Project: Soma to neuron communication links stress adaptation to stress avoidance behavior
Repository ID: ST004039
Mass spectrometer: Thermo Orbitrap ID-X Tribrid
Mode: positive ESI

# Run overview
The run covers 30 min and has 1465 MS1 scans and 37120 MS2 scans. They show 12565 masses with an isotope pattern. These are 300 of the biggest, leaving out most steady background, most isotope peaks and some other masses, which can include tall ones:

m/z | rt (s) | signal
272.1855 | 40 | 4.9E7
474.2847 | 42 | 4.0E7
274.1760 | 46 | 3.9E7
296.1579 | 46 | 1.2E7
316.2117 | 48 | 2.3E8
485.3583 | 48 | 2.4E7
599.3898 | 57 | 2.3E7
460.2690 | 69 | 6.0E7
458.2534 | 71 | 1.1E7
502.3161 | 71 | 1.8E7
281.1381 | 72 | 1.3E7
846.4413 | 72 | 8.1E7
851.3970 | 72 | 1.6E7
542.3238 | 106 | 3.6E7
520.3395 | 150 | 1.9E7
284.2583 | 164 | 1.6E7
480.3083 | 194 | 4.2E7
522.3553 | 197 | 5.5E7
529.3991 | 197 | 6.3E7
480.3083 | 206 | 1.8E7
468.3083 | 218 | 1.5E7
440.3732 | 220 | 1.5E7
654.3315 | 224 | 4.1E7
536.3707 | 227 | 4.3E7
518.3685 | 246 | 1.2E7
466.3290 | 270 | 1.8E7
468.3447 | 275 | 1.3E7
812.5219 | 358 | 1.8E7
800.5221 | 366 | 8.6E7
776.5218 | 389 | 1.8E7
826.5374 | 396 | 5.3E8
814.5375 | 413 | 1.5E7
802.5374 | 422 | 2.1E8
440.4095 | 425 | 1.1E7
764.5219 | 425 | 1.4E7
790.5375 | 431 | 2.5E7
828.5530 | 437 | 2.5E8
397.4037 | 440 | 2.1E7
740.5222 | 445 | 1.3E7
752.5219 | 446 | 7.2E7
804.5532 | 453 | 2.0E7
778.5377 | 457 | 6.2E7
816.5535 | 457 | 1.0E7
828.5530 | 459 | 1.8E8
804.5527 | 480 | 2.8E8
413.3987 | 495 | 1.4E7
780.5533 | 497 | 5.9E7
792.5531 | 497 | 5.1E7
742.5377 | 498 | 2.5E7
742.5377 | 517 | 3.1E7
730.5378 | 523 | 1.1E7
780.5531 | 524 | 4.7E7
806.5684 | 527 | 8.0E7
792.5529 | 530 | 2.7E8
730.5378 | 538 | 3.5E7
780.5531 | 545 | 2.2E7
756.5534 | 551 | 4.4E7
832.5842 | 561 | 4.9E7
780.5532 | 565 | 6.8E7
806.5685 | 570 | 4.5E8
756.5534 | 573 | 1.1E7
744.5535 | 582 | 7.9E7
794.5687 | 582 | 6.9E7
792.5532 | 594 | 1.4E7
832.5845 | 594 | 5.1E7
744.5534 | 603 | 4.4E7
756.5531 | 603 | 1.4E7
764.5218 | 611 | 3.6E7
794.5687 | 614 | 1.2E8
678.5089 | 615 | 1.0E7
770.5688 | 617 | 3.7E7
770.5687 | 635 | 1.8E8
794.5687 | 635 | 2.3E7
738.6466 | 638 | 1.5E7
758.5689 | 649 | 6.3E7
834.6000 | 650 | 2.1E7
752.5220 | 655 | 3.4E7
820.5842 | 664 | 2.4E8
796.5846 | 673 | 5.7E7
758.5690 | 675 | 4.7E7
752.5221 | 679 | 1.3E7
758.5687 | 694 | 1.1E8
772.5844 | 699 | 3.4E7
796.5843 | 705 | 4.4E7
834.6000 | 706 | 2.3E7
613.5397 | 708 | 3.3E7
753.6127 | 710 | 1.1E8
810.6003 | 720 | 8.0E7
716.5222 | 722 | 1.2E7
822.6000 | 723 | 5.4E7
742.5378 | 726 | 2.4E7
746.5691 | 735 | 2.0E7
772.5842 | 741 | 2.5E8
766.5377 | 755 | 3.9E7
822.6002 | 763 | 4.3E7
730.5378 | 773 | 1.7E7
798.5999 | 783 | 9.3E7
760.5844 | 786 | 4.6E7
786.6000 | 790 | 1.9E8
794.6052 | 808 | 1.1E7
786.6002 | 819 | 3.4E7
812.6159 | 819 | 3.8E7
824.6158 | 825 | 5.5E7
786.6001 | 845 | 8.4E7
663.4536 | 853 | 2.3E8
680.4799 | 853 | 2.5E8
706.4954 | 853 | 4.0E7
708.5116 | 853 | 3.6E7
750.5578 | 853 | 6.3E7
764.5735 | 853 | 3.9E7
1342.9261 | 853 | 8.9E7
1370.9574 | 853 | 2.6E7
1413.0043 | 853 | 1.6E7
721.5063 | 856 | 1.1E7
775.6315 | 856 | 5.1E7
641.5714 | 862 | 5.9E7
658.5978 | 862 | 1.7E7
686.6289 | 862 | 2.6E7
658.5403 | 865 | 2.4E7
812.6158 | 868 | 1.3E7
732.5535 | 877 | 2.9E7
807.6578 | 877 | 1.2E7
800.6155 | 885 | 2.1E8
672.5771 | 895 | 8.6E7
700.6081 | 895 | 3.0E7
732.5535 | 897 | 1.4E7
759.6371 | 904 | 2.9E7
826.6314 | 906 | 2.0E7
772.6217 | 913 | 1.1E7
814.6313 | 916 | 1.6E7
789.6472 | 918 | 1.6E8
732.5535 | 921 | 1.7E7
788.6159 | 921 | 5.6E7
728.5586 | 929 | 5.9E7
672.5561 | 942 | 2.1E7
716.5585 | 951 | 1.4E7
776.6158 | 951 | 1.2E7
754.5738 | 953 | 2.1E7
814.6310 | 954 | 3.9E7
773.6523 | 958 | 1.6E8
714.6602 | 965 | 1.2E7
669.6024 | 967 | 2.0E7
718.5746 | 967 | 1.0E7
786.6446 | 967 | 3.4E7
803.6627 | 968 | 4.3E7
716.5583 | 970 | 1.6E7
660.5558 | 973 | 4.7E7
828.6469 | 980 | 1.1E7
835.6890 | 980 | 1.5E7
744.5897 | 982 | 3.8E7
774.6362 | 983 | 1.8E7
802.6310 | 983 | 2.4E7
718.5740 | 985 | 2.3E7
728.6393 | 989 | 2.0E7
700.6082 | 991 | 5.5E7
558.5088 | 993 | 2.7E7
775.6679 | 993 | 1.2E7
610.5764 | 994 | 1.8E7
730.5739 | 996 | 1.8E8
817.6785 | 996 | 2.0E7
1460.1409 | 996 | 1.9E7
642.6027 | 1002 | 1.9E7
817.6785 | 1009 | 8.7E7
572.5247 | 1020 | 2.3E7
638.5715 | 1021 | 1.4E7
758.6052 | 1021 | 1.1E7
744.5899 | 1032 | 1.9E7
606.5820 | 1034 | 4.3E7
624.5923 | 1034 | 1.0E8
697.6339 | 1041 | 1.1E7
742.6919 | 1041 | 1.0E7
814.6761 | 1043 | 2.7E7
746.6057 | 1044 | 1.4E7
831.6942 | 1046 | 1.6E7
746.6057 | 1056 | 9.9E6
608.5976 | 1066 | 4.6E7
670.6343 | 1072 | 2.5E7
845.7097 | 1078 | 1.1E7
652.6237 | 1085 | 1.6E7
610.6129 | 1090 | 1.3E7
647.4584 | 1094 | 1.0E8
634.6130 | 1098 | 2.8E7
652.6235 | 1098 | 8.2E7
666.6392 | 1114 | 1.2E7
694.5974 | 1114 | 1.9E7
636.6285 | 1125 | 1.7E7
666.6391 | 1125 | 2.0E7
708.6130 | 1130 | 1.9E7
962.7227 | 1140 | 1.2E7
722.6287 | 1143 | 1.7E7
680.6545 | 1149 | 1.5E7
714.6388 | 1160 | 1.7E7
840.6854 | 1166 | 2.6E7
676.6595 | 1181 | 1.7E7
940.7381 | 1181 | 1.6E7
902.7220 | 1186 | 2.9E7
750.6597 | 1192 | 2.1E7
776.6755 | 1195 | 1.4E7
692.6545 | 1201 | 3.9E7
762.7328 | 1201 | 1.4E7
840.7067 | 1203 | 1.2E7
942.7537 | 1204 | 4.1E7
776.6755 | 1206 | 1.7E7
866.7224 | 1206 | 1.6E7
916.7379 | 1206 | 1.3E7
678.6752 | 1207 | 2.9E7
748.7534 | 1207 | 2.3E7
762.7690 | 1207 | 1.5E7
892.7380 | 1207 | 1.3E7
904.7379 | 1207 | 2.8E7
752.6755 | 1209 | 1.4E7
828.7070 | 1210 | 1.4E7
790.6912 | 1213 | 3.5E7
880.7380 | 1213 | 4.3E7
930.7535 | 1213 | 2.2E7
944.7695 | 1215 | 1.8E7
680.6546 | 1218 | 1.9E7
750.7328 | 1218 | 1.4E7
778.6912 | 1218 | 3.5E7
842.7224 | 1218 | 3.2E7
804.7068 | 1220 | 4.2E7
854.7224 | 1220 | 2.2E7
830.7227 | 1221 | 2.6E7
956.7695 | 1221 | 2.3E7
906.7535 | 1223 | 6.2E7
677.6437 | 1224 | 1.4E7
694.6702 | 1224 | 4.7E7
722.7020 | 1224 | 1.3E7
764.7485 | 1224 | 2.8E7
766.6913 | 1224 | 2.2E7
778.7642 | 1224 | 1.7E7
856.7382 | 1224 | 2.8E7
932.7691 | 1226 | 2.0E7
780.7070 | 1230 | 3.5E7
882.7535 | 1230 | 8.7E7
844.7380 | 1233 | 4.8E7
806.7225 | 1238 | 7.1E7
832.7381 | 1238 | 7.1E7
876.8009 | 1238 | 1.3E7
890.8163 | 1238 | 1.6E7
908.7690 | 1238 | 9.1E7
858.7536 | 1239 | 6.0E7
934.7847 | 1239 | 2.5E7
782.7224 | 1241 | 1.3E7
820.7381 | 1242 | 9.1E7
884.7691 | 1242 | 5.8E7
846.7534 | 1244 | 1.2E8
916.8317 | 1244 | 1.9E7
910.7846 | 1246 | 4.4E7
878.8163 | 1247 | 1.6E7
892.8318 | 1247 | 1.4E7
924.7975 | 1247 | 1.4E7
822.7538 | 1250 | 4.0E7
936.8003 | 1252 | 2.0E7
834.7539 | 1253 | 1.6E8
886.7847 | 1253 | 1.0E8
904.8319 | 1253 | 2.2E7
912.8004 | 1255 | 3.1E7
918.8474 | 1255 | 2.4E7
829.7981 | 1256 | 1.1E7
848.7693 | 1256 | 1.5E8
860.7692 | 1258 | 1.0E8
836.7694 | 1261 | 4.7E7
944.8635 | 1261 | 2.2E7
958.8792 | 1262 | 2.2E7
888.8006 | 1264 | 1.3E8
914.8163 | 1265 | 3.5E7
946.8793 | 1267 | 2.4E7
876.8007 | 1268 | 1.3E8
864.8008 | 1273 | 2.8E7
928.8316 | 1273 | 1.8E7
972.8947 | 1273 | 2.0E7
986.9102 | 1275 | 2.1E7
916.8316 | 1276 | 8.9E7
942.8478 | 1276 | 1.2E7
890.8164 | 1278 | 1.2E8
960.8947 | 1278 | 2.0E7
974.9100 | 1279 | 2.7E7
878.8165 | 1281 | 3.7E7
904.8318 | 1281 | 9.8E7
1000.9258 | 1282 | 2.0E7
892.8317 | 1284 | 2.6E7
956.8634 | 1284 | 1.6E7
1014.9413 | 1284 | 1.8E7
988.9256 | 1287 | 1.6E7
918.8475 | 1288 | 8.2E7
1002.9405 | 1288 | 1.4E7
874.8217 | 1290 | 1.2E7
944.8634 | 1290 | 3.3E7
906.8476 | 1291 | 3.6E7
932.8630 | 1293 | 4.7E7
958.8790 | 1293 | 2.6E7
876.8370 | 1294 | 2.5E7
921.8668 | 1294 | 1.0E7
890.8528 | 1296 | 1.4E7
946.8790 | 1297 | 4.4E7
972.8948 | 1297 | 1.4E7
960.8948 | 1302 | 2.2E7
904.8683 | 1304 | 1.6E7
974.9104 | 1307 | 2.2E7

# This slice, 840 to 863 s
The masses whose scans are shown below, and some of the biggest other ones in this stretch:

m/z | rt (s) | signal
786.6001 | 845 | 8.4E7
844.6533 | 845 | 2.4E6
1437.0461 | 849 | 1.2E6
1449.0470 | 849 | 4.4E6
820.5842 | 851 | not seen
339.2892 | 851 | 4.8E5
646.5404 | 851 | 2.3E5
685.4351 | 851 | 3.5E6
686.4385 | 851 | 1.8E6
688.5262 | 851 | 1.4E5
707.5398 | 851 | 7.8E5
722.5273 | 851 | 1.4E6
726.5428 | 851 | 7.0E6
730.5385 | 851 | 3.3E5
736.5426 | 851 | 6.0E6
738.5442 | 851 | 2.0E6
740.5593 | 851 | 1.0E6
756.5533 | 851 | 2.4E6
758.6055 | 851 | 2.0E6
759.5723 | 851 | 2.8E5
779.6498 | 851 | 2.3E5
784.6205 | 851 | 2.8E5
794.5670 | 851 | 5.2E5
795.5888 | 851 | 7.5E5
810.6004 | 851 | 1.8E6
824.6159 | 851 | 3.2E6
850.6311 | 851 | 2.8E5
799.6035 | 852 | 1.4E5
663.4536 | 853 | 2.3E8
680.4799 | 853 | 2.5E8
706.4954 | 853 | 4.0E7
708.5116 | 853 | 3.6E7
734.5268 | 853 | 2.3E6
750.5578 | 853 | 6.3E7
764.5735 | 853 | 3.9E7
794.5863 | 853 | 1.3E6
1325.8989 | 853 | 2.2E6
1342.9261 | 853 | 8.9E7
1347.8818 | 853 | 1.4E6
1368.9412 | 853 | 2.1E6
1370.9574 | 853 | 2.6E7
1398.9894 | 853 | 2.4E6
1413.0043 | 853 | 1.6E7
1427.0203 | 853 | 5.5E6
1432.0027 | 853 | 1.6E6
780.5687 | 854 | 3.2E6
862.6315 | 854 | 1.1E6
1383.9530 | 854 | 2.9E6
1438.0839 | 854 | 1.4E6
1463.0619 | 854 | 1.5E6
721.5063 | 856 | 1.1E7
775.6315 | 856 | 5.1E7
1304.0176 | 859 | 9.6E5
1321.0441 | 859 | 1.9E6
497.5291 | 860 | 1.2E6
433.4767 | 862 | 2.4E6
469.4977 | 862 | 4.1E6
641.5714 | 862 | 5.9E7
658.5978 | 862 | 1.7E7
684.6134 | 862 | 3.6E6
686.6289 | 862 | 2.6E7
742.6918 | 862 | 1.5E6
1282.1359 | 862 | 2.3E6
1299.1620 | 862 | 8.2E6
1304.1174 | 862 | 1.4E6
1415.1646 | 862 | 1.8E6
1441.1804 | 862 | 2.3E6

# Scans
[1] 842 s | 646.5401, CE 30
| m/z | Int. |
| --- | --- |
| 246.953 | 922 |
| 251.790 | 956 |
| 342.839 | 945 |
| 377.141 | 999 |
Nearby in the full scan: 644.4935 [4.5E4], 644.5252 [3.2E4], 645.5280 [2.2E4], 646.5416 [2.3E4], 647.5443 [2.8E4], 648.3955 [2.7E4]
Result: Likely inorganic or metal-containing ion. Confidence 0.65.

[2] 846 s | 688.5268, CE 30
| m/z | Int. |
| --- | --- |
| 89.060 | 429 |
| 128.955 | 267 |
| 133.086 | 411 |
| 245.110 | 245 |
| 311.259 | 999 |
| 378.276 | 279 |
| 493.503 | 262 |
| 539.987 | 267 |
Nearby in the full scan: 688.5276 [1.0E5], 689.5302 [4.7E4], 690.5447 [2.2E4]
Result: Best ion formula, uncertain: C38H75NO7P+. This scan alone may not settle the call.

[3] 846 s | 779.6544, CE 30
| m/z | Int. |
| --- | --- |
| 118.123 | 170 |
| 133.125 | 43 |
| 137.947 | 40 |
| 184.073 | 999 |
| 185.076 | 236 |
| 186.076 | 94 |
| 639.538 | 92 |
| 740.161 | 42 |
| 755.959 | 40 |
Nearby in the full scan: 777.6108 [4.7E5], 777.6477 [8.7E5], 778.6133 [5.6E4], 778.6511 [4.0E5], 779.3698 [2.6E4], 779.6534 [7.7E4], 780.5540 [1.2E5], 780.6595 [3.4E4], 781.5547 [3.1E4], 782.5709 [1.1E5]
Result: A weak lead: PC O-35:1, C43H86NO7P, [M+NH4]+. What was isolated is the M+2 isotope of that ion. Confidence 0.60.

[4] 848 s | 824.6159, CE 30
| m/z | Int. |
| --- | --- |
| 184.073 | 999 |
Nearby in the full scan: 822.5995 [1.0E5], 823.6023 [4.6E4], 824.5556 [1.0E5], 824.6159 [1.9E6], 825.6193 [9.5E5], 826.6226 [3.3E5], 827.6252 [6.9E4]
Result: C47H87NO8P+; most likely C47H86NO8P as [M+H]+. No structure assigned. Confidence 0.99. Class: Glycerophospholipids.

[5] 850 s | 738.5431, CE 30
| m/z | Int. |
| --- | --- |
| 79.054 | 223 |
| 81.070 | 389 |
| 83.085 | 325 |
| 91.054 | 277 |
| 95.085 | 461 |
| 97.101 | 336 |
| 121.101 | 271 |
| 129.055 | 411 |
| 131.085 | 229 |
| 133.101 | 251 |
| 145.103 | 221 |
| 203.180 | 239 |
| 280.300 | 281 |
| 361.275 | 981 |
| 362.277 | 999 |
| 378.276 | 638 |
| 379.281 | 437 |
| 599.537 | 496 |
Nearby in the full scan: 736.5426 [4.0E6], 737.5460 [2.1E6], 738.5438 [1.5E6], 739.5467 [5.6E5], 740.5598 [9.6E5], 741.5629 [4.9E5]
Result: Best ion formula, uncertain: C42H77NO7P+. Confidence 0.82. Class: Glycerophospholipids.

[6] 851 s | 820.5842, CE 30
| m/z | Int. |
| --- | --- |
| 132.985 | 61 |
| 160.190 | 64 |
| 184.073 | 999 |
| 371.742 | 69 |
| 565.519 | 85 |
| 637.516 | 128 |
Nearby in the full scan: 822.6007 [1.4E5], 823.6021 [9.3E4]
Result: Best ion formula, uncertain: C45H84NNaO8P+. This ion alone may not settle the call. Confidence 0.76.

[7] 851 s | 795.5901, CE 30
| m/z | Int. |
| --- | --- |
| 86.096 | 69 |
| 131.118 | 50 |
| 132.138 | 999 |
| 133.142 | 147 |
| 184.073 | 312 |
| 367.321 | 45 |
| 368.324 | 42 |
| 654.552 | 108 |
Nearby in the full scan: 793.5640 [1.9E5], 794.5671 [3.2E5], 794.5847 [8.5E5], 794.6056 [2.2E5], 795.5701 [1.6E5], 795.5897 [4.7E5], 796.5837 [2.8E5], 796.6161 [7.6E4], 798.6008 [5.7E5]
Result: Low-mass fragments fit 132.138 C7H18NO+, 86.096 C5H12N+. No formula scored well. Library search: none.

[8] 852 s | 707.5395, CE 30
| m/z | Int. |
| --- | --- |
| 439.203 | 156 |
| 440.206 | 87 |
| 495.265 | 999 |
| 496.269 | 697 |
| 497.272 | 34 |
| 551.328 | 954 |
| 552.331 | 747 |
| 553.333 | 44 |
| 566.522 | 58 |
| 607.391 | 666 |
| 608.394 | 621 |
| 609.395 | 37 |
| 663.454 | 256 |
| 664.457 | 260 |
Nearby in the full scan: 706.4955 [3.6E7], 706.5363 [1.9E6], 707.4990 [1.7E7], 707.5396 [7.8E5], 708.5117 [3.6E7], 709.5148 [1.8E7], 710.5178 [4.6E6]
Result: Best ion formula, uncertain: C38H77NO8P+. What was isolated is the M+1 isotope of that ion. The spectrum may be mixed.

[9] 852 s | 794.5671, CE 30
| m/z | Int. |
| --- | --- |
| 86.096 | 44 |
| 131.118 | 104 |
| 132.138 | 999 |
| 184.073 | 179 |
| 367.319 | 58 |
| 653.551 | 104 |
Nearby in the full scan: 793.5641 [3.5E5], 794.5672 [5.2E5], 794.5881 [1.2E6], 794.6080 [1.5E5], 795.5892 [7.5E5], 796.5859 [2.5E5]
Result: Ion formula C43H82NNaO8P+; adduct and structure open. Confidence 0.96. Class: Glycerophospholipids. This ion alone may not settle the call.

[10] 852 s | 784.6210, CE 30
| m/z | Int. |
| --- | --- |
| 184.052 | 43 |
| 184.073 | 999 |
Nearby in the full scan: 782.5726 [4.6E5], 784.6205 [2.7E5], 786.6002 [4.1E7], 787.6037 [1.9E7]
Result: Ion formula C45H87NO7P+; adduct and structure open. Confidence 0.98. Class: Glycerophospholipids.

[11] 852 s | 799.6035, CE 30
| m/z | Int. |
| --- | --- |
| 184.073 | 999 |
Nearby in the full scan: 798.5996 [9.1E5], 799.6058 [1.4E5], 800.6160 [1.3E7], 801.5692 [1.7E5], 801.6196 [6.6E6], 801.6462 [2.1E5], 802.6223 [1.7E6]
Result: Ion formula C45H85NO8P+; adduct and structure open. Confidence 0.95. Class: Glycerophospholipids. What was isolated is the M+1 isotope of that ion.

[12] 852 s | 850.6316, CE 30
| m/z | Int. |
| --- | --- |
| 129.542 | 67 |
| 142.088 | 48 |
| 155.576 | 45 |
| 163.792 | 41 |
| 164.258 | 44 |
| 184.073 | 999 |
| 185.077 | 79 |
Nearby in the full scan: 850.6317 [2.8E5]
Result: C49H89NO8P+; most likely C49H88NO8P as [M+H]+. No structure assigned. Confidence 0.92. Class: Glycerophospholipids.

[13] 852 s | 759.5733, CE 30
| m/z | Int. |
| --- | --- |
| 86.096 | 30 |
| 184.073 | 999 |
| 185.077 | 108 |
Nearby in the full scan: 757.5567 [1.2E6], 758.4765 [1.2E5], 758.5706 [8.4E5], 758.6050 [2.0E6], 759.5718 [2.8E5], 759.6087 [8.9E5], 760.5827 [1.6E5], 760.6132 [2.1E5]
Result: Likely the lipid PC 34:2 (C42H80NO8P, [M+H]+). What was isolated is the M+1 isotope of that ion. Confidence 0.88. The spectrum may be mixed.

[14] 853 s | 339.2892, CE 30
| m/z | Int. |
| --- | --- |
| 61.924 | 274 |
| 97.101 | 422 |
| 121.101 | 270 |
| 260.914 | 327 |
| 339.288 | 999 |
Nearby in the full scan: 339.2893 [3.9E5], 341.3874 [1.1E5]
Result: Assigned ions: 121.101 C9H13+, 97.101 C7H13+. Ion formula C21H39O3+; adduct and structure open. May be an in-source fragment. Confidence 0.93.

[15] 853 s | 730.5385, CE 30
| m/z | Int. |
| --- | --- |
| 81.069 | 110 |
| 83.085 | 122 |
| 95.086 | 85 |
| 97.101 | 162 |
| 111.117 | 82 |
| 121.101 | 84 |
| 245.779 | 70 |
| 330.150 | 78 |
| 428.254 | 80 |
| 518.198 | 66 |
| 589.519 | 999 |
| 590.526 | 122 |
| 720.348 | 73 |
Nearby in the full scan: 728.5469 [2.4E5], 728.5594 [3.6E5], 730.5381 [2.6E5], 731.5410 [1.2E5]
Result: Assigned ions: 590.526 C34H73NO4P+, 589.519 C38H69O4+, 97.101 C7H13+, 95.086 C7H11+, 83.085 C6H11+, 81.069 C6H9+. Level 3: PE 35:2 | C40H76NO8P | [M+H]+.

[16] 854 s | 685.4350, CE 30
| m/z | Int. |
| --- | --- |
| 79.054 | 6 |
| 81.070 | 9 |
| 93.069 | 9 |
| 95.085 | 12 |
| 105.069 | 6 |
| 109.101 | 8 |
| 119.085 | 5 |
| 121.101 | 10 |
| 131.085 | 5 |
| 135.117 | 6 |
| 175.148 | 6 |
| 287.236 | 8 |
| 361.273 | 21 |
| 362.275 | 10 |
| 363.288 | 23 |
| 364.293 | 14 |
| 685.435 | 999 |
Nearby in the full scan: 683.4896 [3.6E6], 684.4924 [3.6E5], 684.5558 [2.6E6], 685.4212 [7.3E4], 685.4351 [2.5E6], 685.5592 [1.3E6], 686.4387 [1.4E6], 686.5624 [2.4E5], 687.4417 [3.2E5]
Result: Ion formula C42H63NaO4P+; adduct and structure open. This ion alone may not settle the call. Confidence 0.97.

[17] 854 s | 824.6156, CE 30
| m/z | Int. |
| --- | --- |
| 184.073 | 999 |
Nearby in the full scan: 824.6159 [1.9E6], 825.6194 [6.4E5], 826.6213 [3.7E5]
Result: C47H87NO8P+; most likely C47H86NO8P as [M+H]+. No structure assigned. Confidence 0.99. Class: Glycerophospholipids.

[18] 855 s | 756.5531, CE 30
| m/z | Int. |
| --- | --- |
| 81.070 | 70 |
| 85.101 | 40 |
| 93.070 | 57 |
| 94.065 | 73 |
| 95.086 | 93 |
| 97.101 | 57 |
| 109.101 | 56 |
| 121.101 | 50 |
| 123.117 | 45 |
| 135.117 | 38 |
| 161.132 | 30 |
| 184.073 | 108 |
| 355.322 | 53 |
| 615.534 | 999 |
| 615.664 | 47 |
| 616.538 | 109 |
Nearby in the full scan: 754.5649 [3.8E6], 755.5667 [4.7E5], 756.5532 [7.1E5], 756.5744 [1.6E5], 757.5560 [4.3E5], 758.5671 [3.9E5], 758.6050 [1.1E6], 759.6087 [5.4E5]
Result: Assigned ions: 615.534 C40H71O4+, 184.073 C5H15NO4P+, 95.086 C7H11+, 94.065 C6H8N+. Ion formula C42H79NO8P+; adduct and structure open. Confidence 1.00. Class: Glycerophospholipids.

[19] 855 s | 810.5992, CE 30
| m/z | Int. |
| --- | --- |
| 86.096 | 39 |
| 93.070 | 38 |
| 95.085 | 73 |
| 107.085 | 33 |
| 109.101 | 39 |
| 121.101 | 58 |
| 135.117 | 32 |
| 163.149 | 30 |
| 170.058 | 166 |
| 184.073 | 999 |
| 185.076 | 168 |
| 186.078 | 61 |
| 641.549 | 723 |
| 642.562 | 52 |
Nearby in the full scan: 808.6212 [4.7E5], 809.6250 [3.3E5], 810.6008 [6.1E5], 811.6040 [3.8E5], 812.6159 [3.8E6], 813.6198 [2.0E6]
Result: Assigned product ions: 641.549 C42H73O4+, 184.073 C5H15NO4P+. [M+H]+ of PC 38:4, C46H84NO8P (rule-based lipid annotation).

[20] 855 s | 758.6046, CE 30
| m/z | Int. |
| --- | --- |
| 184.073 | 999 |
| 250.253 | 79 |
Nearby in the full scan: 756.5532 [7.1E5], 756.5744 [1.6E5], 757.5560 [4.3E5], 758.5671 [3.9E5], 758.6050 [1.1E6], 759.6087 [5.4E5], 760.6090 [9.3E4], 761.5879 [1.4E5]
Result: Fragments: 250.253 C17H32N+, 184.073 C5H15NO4P+. Best ion formula, uncertain: C43H85NO7P+. Confidence 0.87. Class: Glycerophospholipids.

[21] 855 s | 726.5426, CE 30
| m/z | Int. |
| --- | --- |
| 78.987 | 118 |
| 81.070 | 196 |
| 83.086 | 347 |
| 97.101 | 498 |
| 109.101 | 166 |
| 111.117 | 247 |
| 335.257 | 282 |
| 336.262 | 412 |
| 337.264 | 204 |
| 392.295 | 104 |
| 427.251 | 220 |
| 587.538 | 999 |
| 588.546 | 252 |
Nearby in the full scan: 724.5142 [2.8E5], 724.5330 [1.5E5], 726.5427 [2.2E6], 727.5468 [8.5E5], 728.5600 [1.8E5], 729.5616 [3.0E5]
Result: Fragment formulas: 587.538 C39H71O3+, 335.257 C21H35O3+, 111.117 C8H15+, 97.101 C7H13+, 83.086 C6H11+, 81.070 C6H9+. C41H77NO7P+; most likely C41H76NO7P as [M+H]+. No structure assigned. Confidence 0.94. Class: Glycerophospholipids.

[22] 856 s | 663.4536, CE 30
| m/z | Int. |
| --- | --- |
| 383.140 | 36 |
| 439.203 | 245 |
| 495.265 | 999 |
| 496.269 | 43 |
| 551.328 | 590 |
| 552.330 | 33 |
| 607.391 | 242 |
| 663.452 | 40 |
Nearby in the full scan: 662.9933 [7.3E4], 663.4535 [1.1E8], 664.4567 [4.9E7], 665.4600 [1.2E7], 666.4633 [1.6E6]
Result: Comes out with scan 16, and together they fit one molecule, C42H63O4P, as [M+Na]+ there and [M+H]+ here. Peaks explained: 551.328 C34H48O4P+, 495.265 C30H40O4P+, 439.203 C26H32O4P+. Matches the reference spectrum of Tris(2,4-di-tert-butylphenyl)phosphate. Formula C42H63O4P, ion [M+H]+, structure CC(C)(C)c1ccc(OP(=O)(Oc2ccc(C(C)(C)C)cc2C(C)(C)C)Oc2ccc(C(C)(C)C)cc2C(C)(C)C)c(C(C)(C)C)c1.

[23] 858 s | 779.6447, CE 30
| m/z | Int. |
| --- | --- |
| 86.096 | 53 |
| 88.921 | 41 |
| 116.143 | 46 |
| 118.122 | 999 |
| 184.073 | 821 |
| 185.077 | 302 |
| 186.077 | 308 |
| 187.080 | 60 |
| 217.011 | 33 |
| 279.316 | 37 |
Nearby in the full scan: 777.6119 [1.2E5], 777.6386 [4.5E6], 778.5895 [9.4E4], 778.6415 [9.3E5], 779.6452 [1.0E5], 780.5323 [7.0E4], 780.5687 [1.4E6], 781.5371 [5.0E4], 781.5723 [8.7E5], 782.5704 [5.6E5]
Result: A weak lead: PC O-35:1, C43H86NO7P, [M+NH4]+. What was isolated is the M+2 isotope of that ion. Confidence 0.56.

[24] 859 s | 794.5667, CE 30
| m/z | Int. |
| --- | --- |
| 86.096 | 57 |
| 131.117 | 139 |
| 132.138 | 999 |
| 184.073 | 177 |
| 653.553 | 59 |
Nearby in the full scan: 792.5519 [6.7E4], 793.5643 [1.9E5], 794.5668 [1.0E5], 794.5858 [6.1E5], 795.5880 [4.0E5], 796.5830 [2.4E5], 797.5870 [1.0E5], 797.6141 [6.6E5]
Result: Ion formula C43H82NNaO8P+; adduct and structure open. Confidence 0.96. Class: Glycerophospholipids. This ion alone may not settle the call.

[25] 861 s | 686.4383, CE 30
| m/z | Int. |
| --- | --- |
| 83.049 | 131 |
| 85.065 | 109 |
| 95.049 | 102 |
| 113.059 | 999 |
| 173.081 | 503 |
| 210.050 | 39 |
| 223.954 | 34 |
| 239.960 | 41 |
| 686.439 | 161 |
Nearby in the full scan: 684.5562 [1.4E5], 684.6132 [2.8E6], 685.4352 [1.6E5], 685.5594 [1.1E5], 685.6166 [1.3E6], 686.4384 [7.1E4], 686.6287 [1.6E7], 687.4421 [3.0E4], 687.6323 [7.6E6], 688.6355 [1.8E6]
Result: Low-mass fragments fit 173.081 C8H13O4+, 113.059 C6H9O2+, 95.049 C6H7O+, 85.065 C5H9O+, 83.049 C5H7O+. No formula scored well. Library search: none. The spectrum may be mixed.

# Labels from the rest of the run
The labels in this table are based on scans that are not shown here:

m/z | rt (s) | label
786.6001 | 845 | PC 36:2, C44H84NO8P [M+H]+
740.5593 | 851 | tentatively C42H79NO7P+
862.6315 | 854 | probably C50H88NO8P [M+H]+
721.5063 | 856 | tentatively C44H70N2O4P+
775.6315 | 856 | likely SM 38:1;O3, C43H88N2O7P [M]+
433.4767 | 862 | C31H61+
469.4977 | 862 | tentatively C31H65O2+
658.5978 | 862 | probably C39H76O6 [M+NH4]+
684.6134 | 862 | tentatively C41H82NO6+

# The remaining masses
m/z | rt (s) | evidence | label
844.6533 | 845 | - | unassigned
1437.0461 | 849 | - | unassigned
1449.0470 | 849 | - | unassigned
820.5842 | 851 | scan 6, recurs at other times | tentatively C45H84NNaO8P+ (not in the survey scan, so doubtful) (perhaps background, or a peak's tail)
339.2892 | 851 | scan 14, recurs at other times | C21H39O3+ (perhaps background, or a peak's tail)
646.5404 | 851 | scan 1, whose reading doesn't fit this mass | unassigned
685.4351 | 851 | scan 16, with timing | probably [M+Na]+ of the molecule that gives 663.4536 (putatively Tris(2,4-di-tert-butylphenyl)phosphate), usually a lab contaminant
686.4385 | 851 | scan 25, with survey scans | probably an isotope peak of 685.4351
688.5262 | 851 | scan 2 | tentatively C38H75NO7P+
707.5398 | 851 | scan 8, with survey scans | probably an isotope peak of 706.5361
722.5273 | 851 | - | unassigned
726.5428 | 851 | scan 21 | probably C41H76NO7P [M+H]+
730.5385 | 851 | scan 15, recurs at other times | PE 35:2, C40H76NO8P [M+H]+ (perhaps background, or a peak's tail)
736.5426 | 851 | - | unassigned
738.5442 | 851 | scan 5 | tentatively C42H77NO7P+
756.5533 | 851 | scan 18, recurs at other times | C42H79NO8P+ (perhaps background, or a peak's tail)
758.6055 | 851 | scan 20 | tentatively C43H85NO7P+
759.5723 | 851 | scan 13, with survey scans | probably an isotope peak of 758.5693
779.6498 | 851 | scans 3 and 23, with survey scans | probably an isotope peak of 775.6315
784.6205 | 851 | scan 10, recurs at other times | C45H87NO7P+ (perhaps background, or a peak's tail)
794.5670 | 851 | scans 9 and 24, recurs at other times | probably C43H82NNaO8P+ (perhaps background, or a peak's tail)
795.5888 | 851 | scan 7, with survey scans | probably an isotope peak of 794.5863
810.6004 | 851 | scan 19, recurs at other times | PC 38:4, C46H84NO8P [M+H]+ (perhaps background, or a peak's tail)
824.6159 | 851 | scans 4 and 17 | probably C47H86NO8P [M+H]+
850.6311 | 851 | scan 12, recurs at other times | probably C49H88NO8P [M+H]+ (perhaps background, or a peak's tail)
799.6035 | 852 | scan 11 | perhaps an isotope peak of C45H85NO8P+
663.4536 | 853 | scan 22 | putatively Tris(2,4-di-tert-butylphenyl)phosphate, C42H63O4P [M+H]+, usually a lab contaminant
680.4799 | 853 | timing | probably [M+NH4]+ of the molecule that gives 663.4536 (putatively Tris(2,4-di-tert-butylphenyl)phosphate), usually a lab contaminant
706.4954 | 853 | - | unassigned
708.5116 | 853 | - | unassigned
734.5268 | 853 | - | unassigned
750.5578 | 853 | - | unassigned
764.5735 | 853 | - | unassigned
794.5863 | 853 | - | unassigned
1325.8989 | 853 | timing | probably [2M+H]+ of the molecule that gives 663.4536 (putatively Tris(2,4-di-tert-butylphenyl)phosphate), usually a lab contaminant
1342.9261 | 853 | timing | probably [2M+NH4]+ of the molecule that gives 663.4536 (putatively Tris(2,4-di-tert-butylphenyl)phosphate), usually a lab contaminant
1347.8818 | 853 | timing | probably [2M+Na]+ of the molecule that gives 663.4536 (putatively Tris(2,4-di-tert-butylphenyl)phosphate), usually a lab contaminant
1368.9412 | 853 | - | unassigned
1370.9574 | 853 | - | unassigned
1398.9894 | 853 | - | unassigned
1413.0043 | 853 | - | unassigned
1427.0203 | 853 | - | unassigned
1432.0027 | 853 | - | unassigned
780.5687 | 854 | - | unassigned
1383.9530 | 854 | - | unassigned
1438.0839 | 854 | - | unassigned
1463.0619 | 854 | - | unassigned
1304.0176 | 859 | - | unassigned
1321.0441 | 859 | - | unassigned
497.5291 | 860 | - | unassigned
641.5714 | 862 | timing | probably [M+H]+ of the molecule that gives 658.5978 (C39H76O6)
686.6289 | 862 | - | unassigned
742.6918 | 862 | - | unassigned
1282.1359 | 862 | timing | probably [2M+H]+ of the molecule that gives 658.5978 (C39H76O6)
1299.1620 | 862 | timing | probably [2M+NH4]+ of the molecule that gives 658.5978 (C39H76O6)
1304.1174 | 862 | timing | probably [2M+Na]+ of the molecule that gives 658.5978 (C39H76O6)
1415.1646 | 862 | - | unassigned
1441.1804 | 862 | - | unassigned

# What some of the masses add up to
- At 853 s, 6 masses probably come from one molecule, putatively Tris(2,4-di-tert-butylphenyl)phosphate (C42H63O4P), usually a lab contaminant: 663.4536 [M+H]+, 685.4351 [M+Na]+, 680.4799 [M+NH4]+, 1325.8989 [2M+H]+, 1347.8818 [2M+Na]+ and 1342.9261 [2M+NH4]+.
- At 862 s, 5 masses probably come from one molecule, C39H76O6: 658.5978 [M+NH4]+, 641.5714 [M+H]+, 1282.1359 [2M+H]+, 1304.1174 [2M+Na]+ and 1299.1620 [2M+NH4]+.